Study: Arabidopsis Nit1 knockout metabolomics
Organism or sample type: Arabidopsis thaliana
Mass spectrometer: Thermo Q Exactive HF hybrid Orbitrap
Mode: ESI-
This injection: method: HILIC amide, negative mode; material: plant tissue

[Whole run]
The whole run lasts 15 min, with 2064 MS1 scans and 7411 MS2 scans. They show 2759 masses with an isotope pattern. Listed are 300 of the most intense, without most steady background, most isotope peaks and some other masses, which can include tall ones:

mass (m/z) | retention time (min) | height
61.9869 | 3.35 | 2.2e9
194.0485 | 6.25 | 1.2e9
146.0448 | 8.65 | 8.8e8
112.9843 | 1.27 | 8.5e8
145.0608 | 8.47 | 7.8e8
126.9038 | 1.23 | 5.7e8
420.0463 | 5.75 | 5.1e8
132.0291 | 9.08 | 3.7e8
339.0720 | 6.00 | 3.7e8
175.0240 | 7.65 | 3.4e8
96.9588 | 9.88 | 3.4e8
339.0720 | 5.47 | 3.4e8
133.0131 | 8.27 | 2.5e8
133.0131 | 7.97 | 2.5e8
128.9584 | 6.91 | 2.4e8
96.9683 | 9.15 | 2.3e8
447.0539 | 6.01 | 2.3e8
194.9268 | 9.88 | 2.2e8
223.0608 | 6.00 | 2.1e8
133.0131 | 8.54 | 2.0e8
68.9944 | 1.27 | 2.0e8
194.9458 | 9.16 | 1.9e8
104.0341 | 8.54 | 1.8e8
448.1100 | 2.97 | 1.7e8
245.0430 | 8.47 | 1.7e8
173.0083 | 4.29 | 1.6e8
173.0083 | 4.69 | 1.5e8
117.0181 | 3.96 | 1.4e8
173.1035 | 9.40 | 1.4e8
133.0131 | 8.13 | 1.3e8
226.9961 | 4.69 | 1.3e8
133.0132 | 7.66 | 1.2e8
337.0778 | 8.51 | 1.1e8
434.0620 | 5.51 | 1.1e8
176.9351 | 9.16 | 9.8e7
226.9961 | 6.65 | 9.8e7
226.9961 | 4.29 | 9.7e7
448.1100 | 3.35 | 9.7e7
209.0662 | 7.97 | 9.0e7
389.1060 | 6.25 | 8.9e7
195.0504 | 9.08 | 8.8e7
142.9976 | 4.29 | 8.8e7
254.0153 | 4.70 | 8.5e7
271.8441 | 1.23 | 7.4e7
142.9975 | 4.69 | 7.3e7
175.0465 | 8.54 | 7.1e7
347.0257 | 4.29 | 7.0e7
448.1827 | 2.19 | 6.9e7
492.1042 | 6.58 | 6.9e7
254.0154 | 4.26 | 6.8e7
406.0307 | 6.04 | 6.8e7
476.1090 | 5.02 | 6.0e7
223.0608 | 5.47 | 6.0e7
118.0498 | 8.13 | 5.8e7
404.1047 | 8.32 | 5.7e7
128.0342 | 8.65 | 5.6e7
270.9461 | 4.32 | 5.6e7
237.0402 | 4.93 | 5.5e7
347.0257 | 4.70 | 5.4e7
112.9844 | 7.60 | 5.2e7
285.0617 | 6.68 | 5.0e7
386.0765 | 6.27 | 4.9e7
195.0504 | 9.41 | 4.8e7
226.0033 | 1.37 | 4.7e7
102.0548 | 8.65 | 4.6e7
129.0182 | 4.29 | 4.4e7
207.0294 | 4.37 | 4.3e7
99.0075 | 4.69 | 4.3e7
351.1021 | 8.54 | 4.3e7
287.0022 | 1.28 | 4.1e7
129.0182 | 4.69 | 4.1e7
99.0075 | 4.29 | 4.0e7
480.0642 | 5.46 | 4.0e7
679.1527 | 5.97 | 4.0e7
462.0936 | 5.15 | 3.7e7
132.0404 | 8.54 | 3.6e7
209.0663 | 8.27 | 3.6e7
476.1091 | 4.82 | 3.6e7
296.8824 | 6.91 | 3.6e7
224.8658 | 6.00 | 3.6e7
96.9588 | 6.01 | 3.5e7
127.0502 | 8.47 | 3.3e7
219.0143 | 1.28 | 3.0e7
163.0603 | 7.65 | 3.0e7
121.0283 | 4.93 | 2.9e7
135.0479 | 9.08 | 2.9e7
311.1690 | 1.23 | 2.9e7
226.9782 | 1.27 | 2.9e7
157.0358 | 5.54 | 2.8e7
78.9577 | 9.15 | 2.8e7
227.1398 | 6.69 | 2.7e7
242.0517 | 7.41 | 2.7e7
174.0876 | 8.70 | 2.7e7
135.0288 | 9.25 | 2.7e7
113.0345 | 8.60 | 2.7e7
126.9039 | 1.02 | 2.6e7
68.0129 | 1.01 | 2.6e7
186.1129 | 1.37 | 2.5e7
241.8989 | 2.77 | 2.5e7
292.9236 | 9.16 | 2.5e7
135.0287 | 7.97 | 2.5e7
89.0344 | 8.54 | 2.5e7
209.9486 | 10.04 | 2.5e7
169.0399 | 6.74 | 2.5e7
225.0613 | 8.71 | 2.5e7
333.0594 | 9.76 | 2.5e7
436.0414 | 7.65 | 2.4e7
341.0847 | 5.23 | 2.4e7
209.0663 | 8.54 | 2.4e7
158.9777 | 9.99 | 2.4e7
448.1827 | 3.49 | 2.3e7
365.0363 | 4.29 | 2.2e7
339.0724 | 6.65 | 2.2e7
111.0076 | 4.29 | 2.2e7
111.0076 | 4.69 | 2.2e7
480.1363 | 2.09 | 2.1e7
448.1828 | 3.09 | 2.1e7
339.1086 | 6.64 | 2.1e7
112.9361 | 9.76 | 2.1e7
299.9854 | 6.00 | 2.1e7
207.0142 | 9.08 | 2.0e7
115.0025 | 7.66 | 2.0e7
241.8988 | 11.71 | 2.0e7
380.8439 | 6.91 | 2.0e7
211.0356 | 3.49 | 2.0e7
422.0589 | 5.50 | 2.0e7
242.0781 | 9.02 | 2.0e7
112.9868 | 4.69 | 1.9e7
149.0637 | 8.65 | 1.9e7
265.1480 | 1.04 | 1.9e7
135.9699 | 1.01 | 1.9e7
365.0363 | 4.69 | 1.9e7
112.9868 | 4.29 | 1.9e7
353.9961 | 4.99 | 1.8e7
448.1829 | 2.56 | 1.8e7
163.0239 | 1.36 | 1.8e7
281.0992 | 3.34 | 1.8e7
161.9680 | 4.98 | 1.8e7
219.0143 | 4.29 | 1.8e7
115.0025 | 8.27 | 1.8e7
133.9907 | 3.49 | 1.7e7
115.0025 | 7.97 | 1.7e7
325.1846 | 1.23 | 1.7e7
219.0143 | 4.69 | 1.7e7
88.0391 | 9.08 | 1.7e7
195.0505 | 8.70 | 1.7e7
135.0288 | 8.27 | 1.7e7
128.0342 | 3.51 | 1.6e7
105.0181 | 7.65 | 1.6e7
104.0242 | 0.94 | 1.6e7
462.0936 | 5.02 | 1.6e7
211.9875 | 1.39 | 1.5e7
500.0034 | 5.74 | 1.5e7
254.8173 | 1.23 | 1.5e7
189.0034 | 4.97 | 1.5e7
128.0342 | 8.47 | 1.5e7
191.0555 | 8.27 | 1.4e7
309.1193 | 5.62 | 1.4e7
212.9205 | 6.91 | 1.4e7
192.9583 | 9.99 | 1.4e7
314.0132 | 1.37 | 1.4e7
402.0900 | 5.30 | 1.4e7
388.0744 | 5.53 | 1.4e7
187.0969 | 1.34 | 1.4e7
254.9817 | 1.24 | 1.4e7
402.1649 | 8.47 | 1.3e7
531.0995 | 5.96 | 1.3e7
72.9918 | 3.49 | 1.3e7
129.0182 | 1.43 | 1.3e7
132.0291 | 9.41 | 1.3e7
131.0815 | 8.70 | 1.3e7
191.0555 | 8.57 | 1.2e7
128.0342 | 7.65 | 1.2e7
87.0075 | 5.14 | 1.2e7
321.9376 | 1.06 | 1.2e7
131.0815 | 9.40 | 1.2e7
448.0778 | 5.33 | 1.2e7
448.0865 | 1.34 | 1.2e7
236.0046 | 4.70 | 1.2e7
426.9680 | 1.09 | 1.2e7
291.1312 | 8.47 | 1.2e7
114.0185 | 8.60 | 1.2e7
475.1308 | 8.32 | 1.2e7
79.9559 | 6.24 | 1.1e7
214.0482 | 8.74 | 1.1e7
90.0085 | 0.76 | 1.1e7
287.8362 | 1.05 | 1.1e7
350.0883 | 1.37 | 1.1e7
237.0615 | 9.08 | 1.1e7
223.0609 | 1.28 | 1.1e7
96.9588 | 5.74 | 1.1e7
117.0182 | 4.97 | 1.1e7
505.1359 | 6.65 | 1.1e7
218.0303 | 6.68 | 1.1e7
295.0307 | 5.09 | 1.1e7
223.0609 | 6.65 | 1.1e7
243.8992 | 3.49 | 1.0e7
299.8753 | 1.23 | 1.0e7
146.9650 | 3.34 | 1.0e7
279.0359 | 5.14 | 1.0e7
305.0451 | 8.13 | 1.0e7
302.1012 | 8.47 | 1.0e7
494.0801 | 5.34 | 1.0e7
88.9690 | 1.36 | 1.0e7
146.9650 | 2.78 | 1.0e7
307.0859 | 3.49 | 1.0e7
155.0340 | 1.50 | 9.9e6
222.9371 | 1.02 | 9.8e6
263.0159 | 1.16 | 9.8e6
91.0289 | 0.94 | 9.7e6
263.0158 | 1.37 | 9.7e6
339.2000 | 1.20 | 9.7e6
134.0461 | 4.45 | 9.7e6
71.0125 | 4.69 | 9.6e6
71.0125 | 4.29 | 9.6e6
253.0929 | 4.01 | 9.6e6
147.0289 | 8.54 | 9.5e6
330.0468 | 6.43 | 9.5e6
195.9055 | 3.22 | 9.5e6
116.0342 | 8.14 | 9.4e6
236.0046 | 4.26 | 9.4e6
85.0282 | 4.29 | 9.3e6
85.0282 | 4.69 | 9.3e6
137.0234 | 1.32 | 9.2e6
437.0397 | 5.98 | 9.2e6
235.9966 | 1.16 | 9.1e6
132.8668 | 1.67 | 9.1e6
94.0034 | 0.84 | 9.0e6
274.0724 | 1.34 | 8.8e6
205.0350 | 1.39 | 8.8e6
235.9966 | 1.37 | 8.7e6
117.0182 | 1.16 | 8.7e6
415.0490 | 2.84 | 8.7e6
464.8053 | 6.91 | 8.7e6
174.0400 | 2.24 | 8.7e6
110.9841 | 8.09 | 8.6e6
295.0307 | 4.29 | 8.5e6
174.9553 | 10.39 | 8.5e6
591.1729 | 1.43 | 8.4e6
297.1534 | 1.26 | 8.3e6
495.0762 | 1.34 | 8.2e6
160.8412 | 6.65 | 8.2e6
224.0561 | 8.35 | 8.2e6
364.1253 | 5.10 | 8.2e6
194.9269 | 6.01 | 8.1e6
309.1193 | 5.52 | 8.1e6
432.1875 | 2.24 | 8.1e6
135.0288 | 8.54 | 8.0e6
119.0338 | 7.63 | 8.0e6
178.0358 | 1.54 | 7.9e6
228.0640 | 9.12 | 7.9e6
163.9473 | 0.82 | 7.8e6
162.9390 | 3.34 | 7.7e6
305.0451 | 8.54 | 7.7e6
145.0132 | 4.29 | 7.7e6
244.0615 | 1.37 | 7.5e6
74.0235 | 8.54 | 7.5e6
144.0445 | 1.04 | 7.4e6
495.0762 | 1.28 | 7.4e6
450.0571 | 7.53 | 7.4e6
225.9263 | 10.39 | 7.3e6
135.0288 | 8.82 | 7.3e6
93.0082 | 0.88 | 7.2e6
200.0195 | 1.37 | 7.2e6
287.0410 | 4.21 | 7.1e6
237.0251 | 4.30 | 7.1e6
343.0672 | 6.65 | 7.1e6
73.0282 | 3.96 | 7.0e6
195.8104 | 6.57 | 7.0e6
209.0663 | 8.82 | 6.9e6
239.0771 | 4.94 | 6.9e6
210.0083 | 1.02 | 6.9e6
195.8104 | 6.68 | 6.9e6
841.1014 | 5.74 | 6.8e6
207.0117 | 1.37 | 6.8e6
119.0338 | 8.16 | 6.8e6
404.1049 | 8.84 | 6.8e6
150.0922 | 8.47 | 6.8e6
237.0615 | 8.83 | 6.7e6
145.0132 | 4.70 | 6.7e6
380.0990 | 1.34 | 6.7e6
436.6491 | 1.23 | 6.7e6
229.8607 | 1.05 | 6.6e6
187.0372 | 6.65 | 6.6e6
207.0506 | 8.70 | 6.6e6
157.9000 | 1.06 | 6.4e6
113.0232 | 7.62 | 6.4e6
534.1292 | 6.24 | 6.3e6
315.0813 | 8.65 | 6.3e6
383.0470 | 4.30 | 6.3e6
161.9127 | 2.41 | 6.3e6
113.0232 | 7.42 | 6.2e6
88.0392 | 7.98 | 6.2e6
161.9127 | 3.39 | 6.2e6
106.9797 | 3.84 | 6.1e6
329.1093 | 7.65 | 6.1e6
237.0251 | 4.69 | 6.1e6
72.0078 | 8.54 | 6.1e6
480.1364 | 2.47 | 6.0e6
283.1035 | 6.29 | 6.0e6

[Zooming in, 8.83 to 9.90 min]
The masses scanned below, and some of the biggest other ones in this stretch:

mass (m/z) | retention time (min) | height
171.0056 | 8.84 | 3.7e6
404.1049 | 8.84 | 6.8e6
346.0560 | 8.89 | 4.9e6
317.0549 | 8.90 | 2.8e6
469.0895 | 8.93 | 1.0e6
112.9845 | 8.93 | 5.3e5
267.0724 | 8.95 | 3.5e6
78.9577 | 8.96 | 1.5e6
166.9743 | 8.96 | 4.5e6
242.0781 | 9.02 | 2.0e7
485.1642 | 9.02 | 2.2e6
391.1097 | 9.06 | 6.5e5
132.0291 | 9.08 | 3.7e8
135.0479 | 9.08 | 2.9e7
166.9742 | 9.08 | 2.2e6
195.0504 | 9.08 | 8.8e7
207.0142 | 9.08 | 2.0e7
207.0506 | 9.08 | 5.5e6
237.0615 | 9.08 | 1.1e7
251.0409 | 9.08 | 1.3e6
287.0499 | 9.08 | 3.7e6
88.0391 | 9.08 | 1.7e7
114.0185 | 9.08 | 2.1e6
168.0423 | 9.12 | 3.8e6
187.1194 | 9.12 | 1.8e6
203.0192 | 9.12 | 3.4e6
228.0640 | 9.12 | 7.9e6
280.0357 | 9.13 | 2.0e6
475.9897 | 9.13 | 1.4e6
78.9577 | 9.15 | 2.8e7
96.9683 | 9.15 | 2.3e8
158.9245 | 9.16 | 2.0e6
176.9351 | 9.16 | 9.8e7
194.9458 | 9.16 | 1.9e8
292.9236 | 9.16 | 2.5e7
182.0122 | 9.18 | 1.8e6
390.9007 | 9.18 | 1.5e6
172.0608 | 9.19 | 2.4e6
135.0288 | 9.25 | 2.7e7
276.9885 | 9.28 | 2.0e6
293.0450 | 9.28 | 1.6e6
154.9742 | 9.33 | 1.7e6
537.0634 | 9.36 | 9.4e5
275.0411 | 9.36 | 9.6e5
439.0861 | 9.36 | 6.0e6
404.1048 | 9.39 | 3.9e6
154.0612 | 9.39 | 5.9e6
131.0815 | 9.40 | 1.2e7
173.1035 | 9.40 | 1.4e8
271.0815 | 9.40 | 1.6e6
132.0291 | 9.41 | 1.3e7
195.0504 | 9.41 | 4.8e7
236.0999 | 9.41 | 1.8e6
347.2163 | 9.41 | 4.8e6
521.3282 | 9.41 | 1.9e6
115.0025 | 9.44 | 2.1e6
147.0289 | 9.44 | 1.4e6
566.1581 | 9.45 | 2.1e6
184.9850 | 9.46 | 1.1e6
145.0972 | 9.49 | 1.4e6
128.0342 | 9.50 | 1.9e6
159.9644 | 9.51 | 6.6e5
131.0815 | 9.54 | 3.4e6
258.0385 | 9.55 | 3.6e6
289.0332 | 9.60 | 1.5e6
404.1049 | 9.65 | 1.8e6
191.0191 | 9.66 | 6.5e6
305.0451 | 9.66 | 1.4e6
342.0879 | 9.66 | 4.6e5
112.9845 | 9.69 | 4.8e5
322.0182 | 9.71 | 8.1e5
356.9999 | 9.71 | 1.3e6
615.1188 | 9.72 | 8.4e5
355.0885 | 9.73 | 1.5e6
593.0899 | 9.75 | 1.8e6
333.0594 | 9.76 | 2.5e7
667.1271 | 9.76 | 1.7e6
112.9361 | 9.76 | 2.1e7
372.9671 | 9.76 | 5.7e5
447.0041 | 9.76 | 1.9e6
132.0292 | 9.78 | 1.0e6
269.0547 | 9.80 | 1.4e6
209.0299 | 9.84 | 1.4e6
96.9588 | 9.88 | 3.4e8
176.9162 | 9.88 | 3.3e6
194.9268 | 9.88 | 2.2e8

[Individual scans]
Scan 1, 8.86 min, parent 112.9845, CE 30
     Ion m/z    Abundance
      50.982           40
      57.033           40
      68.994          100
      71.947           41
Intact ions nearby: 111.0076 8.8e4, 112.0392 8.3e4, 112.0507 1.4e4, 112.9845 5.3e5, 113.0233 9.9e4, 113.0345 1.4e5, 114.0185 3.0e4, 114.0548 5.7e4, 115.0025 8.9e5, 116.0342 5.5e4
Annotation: [M-H]- of C2HF3O2, probably Trifluoroacetic acid, O=C(O)C(F)(F)F.

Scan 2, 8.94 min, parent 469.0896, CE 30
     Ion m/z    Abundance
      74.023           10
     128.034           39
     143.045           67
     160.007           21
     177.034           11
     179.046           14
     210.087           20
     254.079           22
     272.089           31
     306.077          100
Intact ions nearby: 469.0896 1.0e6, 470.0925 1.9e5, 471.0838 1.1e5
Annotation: Formula candidates: C19H21N2O10S- 0.17. Small ions: 74.023 C2H4NO2-.

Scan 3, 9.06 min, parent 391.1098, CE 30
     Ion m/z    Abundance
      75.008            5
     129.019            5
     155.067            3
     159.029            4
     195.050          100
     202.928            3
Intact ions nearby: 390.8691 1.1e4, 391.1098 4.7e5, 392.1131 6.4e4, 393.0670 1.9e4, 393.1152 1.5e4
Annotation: Ion formula C12H23O14-; adduct and structure open. This scan alone may not settle the call. Estimated probability 0.96.
Peak assignments:
- m/z 195.050 C6H11O7- loss of C6H12O7
- m/z 159.029 C6H7O5-
- m/z 129.019 C5H5O4-
- m/z 75.008 C2H3O3-

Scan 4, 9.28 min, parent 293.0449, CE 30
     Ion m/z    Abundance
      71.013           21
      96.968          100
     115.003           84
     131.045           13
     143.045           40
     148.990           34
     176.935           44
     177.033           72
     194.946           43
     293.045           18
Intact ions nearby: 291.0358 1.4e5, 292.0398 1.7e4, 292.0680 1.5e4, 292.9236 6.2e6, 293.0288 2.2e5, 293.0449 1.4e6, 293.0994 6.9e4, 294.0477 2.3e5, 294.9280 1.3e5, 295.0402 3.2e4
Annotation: Likely formula C9H14N2O7S ([M-H]-, ion C9H13N2O7S-). Estimated probability 0.99. Class: Carboxylic acids and derivatives. The spectrum may be mixed.
Peak assignments:
- m/z 293.045 precursor
- m/z 177.033 C5H9N2O3S- loss of C4H4O4
- m/z 148.990 C4H5O4S- loss of C5H8N2O3
- m/z 143.045 C5H7N2O3- loss of C4H6O4S
- m/z 131.045 C4H7N2O3- loss of C5H6O4S
- m/z 115.003 C4H3O4- loss of C5H10N2O3S
- m/z 71.013 C3H3O2-
Structure candidates for C9H14N2O7S [M-H]-, most likely first:
- NC(CSC(CC(=O)O)C(=O)O)C(=O)NCC(=O)O (in silico) 0.22
- not listed 0.78

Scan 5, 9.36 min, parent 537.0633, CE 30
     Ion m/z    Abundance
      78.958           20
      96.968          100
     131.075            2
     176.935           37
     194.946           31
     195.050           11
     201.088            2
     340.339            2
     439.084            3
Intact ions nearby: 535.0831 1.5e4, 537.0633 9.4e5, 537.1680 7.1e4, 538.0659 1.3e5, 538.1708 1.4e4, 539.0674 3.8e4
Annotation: Reads as inorganic or metal-containing ion. Estimated probability 0.80.

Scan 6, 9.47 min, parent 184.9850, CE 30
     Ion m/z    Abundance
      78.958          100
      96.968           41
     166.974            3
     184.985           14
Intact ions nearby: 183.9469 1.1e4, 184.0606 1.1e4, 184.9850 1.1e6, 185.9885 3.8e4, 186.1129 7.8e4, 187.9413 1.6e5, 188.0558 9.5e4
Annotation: Tentatively 3-phosphoglyceric acid, O=C(O)C(O)COP(=O)(O)O (C3H7O7P, [M-H]-). Estimated probability 0.59.
Peak assignments:
- m/z 184.985 precursor
- m/z 96.968 H2O4P- loss of C3H4O3
- m/z 78.958 O3P- loss of C3H6O4
Structure candidates for C3H7O7P [M-H]-, most likely first:
- 3-phosphoglyceric acid, O=C(O)C(O)COP(=O)(O)O 0.59
- 2-phosphoglyceric acid, O=C(O)C(CO)OP(=O)(O)O 0.22
- phosphono 2,3-dihydroxypropanoate, O=C(OP(=O)(O)O)C(O)CO 0.03
- not listed 0.16

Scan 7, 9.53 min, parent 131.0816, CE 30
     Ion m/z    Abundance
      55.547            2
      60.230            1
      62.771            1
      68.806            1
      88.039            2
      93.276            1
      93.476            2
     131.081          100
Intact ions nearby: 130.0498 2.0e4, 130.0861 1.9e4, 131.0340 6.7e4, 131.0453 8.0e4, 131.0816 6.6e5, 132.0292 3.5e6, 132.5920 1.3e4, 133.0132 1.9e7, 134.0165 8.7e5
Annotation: Ion formula C5H11N2O2-; adduct and structure open. This scan alone may not settle the call.

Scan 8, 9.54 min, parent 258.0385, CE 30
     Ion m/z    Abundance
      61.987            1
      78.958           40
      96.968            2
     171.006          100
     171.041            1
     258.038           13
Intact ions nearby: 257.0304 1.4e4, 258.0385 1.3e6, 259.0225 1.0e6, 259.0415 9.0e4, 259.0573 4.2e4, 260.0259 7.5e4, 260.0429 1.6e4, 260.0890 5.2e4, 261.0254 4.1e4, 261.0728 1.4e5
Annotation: Tentatively glycero-3-phosphoserine, NC(COP(=O)(O)OCC(O)CO)C(=O)O (C6H14NO8P, [M-H]-). Estimated probability 0.64. Class: Glycerophospholipids.
Peak assignments:
- m/z 258.038 precursor
- m/z 171.006 C3H8O6P- loss of C3H5NO2
- m/z 78.958 O3P- loss of C6H13NO5
Structure candidates for C6H14NO8P [M-H]-, most likely first:
- glycero-3-phosphoserine, NC(COP(=O)(O)OCC(O)CO)C(=O)O 0.64
- NC(COP(=O)(O)OC(CO)CO)C(=O)O 0.05
- not listed 0.31

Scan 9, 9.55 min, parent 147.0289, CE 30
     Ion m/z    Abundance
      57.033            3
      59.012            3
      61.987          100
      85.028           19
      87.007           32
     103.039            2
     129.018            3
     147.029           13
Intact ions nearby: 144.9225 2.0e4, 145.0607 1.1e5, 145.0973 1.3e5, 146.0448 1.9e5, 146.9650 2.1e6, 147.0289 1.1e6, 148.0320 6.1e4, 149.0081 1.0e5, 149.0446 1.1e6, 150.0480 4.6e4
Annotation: Ion formula C5H7O5-; adduct and structure open. Some main peaks are unassigned, so the spectrum may be mixed. The spectrum may be mixed.

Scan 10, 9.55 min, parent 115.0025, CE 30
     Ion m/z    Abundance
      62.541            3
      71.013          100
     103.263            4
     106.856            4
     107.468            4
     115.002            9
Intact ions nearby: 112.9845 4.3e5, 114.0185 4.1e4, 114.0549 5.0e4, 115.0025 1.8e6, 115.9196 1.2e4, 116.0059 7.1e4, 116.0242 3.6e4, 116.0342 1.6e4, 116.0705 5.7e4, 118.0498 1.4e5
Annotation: Tentative composition C4H3O4-. This scan alone may not settle the call. Estimated probability 0.81.
Peak assignments:
- m/z 115.002 precursor
- m/z 71.013 C3H3O2- loss of CO2

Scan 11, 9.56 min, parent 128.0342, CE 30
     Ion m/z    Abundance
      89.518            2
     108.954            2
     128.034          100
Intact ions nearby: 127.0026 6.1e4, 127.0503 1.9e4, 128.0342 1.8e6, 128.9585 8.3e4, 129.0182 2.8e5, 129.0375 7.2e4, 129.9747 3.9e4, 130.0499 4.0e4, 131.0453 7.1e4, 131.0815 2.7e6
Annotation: Tentative composition C5H6NO3-. This scan alone may not settle the call.

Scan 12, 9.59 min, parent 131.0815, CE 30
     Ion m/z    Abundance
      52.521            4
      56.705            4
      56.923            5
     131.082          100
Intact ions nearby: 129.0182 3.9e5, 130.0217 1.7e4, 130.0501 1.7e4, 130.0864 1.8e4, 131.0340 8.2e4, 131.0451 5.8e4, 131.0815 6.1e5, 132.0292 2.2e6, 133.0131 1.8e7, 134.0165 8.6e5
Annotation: Ion formula C5H11N2O2-; adduct and structure open. This scan alone may not settle the call.

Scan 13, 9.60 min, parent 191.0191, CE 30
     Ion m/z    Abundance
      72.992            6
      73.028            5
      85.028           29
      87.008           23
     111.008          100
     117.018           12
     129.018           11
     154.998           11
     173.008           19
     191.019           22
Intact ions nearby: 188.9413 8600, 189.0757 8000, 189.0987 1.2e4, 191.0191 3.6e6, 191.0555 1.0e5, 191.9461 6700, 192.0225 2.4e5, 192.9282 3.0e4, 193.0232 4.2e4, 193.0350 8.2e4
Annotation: [M-H]- of C6H8O7; probably Citric acid, O=C(O)CC(O)(CC(=O)O)C(=O)O or a near isomer. Estimated probability 0.81. Class: Carboxylic acids and derivatives.
Peak assignments:
- m/z 191.019 precursor
- m/z 173.008 C6H5O6- loss of H2O
- m/z 129.018 C5H5O4- loss of CH2O3
- m/z 117.018 C4H5O4- loss of C2H2O3
- m/z 111.008 C5H3O3- loss of CH4O4
- m/z 87.008 C3H3O3- loss of C3H4O4
- m/z 85.028 C4H5O2- loss of C2H2O5
- m/z 73.028 C3H5O2- loss of C3H2O5
- m/z 72.992 C2HO3- loss of C4H6O4
Structure candidates for C6H8O7 [M-H]-, most likely first:
- Citric acid, O=C(O)CC(O)(CC(=O)O)C(=O)O 0.46
- not listed 0.54

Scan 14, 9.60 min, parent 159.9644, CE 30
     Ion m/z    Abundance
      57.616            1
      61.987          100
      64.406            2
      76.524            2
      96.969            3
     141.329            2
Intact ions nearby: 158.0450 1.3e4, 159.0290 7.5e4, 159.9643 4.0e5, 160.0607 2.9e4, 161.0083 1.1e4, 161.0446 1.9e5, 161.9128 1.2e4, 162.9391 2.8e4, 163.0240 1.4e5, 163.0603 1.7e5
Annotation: Likely salt cluster ion: H3NO7P-. This scan alone may not settle the call. Estimated probability 0.95.

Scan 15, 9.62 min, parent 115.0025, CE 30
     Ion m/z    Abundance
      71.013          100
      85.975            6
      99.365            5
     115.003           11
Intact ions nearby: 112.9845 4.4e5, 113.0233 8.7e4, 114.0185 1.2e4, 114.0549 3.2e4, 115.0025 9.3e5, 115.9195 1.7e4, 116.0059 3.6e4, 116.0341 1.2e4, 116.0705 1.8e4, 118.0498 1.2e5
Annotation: Tentative composition C4H3O4-. This scan alone may not settle the call. Estimated probability 0.80.
Peak assignments:
- m/z 115.003 precursor
- m/z 71.013 C3H3O2- loss of CO2

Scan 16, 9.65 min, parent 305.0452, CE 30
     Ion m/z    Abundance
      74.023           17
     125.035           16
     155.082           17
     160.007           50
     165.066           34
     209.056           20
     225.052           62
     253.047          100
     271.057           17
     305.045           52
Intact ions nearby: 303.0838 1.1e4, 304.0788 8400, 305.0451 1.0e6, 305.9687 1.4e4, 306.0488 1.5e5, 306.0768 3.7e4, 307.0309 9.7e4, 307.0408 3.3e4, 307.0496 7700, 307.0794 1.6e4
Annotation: Tentative composition C10H13N2O7S-.

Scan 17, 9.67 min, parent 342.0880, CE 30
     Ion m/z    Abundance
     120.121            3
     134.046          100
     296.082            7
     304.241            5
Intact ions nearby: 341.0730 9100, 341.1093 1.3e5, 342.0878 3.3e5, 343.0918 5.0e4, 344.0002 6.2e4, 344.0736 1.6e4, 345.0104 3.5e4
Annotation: Tentative composition C12H16N5O5S-. Estimated probability 0.61.
Peak assignments:
- m/z 296.082 C11H14N5O3S- loss of CH2O2

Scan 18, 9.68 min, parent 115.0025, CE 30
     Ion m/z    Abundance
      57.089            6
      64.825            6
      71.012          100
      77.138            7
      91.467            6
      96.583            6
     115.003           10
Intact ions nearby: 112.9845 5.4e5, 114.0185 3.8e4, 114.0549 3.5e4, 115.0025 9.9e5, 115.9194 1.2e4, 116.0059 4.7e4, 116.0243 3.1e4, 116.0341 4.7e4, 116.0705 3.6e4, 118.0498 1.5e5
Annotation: Ion formula C4H3O4-; adduct and structure open. This scan alone may not settle the call. Estimated probability 0.90.
Peak assignments:
- m/z 115.003 precursor
- m/z 71.012 C3H3O2- loss of CO2

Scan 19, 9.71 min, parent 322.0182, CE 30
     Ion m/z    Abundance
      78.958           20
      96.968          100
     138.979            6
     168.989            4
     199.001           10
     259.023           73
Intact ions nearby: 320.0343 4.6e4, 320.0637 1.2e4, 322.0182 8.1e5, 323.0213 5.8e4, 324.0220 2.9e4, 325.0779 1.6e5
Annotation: Formula candidates: C6H13NO12P- 0.54. If C6H13NO12P-: assigned product ions: 199.001 C4H8O7P-, 138.979 C2H4O5P-, 96.968 H2O4P-, 78.958 O3P-.

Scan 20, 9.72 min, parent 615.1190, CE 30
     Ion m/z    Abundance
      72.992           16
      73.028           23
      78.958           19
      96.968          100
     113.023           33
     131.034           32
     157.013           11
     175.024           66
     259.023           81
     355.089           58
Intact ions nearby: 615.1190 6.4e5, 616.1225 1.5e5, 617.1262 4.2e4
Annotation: Formula candidates: C18H32O21P- 0.33. Small ions: 73.028 C3H5O2-, 72.992 C2HO3-.

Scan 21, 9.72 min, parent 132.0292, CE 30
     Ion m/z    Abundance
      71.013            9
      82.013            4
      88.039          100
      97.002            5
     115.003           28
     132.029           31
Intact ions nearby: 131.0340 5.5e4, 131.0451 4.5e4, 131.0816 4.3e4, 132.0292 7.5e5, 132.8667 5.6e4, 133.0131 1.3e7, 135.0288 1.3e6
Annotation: Tentatively Aspartic acid, NC(CC(=O)O)C(=O)O (C4H7NO4, [M-H]-). Estimated probability 0.55. Class: Carboxylic acids and derivatives.
Peak assignments:
- m/z 132.029 precursor
- m/z 115.003 C4H3O4- loss of NH3
- m/z 88.039 C3H6NO2- loss of CO2
- m/z 71.013 C3H3O2- loss of CH3NO2
Structure candidates for C4H7NO4 [M-H]-, most likely first:
- Aspartic acid, NC(CC(=O)O)C(=O)O 0.55
- not listed 0.45

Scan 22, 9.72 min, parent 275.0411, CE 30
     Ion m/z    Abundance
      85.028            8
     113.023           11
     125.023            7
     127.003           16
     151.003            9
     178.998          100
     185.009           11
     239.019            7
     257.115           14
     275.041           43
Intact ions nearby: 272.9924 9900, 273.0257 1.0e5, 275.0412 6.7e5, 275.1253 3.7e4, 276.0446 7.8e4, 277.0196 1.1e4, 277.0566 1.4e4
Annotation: Tentative composition C10H11O9-. Estimated probability 0.66.
Peak assignments:
- m/z 275.041 precursor
- m/z 239.019 C10H7O7- loss of 2 H2O
- m/z 185.009 C7H5O6- loss of C3H6O3
- m/z 127.003 C5H3O4- loss of C5H8O5
- m/z 125.023 C6H5O3- loss of C4H6O6
- m/z 113.023 C5H5O3- loss of C5H6O6
- m/z 85.028 C4H5O2- loss of C6H6O7

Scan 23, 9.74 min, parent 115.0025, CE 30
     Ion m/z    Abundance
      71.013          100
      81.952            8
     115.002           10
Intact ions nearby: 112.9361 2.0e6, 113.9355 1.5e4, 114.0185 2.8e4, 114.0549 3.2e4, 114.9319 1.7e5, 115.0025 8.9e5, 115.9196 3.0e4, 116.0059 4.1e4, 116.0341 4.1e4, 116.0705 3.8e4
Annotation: Ion formula C4H3O4-; adduct and structure open. This scan alone may not settle the call. Estimated probability 0.90.
Peak assignments:
- m/z 115.002 precursor
- m/z 71.013 C3H3O2- loss of CO2

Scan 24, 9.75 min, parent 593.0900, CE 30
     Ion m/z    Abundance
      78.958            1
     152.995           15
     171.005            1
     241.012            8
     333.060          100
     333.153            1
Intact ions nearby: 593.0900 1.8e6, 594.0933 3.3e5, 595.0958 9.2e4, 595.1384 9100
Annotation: Formula candidates: C17H26N2O19P- 0.09.

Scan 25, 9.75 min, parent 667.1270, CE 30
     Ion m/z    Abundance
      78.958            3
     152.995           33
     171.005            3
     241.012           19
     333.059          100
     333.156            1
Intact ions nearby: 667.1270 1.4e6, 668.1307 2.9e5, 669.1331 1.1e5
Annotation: Tentative composition C18H37O22P2-. Estimated probability 0.52.
Peak assignments:
- m/z 152.995 C3H6O5P-

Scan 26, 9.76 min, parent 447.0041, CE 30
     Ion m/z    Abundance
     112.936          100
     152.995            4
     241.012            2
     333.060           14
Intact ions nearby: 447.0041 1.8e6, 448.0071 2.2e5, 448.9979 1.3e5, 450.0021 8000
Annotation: Reads as inorganic or metal-containing ion. Estimated probability 0.80.

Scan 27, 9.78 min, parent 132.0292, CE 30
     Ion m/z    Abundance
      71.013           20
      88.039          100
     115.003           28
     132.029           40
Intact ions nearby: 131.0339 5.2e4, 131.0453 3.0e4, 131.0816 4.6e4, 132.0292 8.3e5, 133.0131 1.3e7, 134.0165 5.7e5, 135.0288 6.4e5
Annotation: Tentatively Aspartic acid, NC(CC(=O)O)C(=O)O (C4H7NO4, [M-H]-). Estimated probability 0.55.
Peak assignments:
- m/z 132.029 precursor
- m/z 115.003 C4H3O4- loss of NH3
- m/z 88.039 C3H6NO2- loss of CO2
- m/z 71.013 C3H3O2- loss of CH3NO2
Structure candidates for C4H7NO4 [M-H]-, most likely first:
- Aspartic acid, NC(CC(=O)O)C(=O)O 0.55
- not listed 0.45

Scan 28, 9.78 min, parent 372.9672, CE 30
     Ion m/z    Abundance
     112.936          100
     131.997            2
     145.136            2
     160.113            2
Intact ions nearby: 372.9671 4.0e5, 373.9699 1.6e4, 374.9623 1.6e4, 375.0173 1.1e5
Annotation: Reads as inorganic or metal-containing ion. Estimated probability 0.65.

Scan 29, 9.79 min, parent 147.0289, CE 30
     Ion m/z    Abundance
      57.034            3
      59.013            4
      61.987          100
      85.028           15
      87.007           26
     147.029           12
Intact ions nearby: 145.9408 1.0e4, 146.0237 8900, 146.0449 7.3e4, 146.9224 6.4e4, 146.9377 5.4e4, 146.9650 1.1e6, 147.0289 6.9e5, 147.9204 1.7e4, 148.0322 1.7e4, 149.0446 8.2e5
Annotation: Ion formula C5H7O5-; adduct and structure open. Some main peaks are unassigned, so the spectrum may be mixed. The spectrum may be mixed.

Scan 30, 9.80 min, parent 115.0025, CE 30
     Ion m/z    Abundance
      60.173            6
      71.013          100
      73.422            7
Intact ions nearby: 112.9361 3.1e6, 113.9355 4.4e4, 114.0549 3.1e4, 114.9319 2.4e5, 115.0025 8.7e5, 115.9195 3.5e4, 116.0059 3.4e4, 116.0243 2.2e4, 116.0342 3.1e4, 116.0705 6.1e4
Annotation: Tentative composition C4H3O4-. This scan alone may not settle the call. Estimated probability 0.90.
Peak assignments:
- m/z 71.013 C3H3O2- loss of CO2

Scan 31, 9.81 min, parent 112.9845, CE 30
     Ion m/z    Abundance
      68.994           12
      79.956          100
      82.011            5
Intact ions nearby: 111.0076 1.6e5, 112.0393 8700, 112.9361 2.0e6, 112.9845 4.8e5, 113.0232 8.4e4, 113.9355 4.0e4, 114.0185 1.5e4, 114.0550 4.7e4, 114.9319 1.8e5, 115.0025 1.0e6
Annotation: Tentative composition C2F3O2-. The spectrum may be mixed.

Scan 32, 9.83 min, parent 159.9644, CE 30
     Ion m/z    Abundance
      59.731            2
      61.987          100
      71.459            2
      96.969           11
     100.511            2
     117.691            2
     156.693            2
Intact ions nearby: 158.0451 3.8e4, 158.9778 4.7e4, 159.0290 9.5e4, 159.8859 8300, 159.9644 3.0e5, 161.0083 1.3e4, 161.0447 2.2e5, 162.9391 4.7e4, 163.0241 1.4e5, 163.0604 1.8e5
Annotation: Likely salt cluster ion: H3NO7P-. This scan alone may not settle the call. Estimated probability 0.95.

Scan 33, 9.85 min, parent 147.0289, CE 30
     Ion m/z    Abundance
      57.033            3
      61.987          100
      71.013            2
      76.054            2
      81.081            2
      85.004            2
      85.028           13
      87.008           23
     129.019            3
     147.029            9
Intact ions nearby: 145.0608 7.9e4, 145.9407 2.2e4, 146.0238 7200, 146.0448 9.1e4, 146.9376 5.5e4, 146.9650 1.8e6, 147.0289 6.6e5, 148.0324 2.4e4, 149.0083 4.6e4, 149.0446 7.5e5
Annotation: Small ions: 87.008 C3H3O3-. The spectrum may be mixed.

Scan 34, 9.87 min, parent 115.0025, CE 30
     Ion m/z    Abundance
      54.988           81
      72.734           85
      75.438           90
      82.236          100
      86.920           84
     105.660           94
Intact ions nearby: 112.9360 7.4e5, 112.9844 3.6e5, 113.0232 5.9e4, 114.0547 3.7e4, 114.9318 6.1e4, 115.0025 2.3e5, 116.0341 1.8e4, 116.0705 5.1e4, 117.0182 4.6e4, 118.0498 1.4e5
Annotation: Tentative composition C4H3O4-. This scan alone may not settle the call. Some main peaks are unassigned, so the spectrum may be mixed.

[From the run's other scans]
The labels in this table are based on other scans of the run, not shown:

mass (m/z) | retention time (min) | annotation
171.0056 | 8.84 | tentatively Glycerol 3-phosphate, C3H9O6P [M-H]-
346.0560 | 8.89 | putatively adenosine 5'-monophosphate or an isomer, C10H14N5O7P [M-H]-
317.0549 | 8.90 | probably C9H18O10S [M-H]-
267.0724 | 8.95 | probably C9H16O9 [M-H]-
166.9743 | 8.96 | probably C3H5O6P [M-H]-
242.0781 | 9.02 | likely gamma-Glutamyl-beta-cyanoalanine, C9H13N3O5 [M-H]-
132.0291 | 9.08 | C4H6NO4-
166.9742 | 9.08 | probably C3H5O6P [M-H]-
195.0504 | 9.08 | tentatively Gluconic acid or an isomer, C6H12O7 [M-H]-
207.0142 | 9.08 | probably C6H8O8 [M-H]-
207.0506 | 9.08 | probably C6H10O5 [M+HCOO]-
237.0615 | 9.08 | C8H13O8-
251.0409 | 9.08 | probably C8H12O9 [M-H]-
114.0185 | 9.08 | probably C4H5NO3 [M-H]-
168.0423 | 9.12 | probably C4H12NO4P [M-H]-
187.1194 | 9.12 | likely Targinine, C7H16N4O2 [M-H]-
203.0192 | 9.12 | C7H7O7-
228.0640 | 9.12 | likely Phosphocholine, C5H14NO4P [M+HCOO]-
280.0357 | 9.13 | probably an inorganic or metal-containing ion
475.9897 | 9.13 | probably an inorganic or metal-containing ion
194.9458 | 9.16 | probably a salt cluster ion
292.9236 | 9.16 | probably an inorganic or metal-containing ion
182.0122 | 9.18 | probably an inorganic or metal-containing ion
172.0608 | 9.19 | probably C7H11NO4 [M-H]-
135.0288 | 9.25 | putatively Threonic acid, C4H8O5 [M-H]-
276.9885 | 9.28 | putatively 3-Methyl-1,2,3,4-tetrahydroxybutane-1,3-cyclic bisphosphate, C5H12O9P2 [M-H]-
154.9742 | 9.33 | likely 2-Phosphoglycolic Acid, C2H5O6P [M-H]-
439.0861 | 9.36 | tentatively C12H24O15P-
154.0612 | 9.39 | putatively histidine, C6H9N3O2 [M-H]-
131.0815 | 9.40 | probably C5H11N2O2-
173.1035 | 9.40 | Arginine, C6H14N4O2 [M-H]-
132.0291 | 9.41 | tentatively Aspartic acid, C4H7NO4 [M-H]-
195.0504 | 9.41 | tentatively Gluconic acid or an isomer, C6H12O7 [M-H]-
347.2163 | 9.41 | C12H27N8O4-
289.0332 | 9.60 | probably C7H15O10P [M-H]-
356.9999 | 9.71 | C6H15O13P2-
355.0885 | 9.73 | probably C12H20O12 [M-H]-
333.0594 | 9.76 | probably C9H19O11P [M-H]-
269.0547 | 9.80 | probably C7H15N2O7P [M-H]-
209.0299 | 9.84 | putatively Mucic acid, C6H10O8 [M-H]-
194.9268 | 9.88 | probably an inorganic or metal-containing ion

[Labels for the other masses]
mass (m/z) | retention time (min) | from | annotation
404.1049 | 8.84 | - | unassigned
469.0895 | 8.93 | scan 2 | unassigned
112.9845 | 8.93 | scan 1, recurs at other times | likely Trifluoroacetic acid, C2HF3O2 [M-H]-, usually a lab contaminant (perhaps background, or a peak's tail)
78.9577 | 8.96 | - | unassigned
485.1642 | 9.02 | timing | probably [2M-H]- of the molecule that gives 242.0781 (likely gamma-Glutamyl-beta-cyanoalanine)
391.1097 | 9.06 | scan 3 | probably C12H23O14-
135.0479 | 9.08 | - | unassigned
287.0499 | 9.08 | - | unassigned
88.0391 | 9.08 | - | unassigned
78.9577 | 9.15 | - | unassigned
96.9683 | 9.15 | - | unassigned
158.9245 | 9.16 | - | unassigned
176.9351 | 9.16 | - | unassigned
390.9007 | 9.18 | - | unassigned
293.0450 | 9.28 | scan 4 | probably C9H14N2O7S [M-H]- (the spectrum may be mixed)
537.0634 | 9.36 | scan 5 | probably an inorganic or metal-containing ion
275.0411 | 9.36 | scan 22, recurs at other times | tentatively C10H11O9- (perhaps background, or a peak's tail)
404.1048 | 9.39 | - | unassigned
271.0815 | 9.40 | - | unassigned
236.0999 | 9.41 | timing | probably [M+NO3]- of the molecule that gives 173.1035 (Arginine)
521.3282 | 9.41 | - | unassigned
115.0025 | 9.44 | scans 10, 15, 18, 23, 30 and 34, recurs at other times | tentatively C4H3O4- (perhaps background, or a peak's tail)
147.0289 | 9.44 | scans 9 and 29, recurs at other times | probably C5H7O5- (the spectrum may be mixed) (perhaps background, or a peak's tail)
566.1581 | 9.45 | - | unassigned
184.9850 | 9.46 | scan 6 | tentatively 3-phosphoglyceric acid, C3H7O7P [M-H]-
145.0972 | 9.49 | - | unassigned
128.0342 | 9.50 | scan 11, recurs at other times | tentatively C5H6NO3- (perhaps background, or a peak's tail)
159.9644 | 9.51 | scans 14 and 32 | probably a salt cluster ion
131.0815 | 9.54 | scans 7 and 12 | probably C5H11N2O2-
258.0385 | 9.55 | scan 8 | tentatively glycero-3-phosphoserine, C6H14NO8P [M-H]-
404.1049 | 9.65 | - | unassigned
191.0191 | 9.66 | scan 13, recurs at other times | likely Citric acid or an isomer, C6H8O7 [M-H]- (perhaps background, or a peak's tail)
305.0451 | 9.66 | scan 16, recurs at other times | tentatively C10H13N2O7S- (perhaps background, or a peak's tail)
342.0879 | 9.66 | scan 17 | tentatively C12H16N5O5S-
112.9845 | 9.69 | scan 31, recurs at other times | tentatively C2F3O2- (the spectrum may be mixed) (perhaps background, or a peak's tail)
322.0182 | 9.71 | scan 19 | unassigned
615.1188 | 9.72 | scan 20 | unassigned
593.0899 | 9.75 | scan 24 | unassigned
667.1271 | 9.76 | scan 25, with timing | probably [2M-H]- of the molecule that gives 333.0594 (C9H19O11P)
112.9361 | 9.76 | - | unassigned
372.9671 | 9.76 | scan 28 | probably an inorganic or metal-containing ion
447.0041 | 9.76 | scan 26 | probably an inorganic or metal-containing ion
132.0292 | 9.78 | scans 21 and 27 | tentatively Aspartic acid, C4H7NO4 [M-H]-
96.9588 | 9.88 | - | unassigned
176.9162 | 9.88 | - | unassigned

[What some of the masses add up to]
- At 9.02 min, 2 masses probably come from one molecule, likely gamma-Glutamyl-beta-cyanoalanine (C9H13N3O5): 242.0781 [M-H]- and 485.1642 [2M-H]-.
- At 9.40 min, 2 masses probably come from one molecule, Arginine (C6H14N4O2): 173.1035 [M-H]- and 236.0999 [M+NO3]-.
- At 9.76 min, 2 masses probably come from one molecule, C9H19O11P: 333.0594 [M-H]- and 667.1271 [2M-H]-.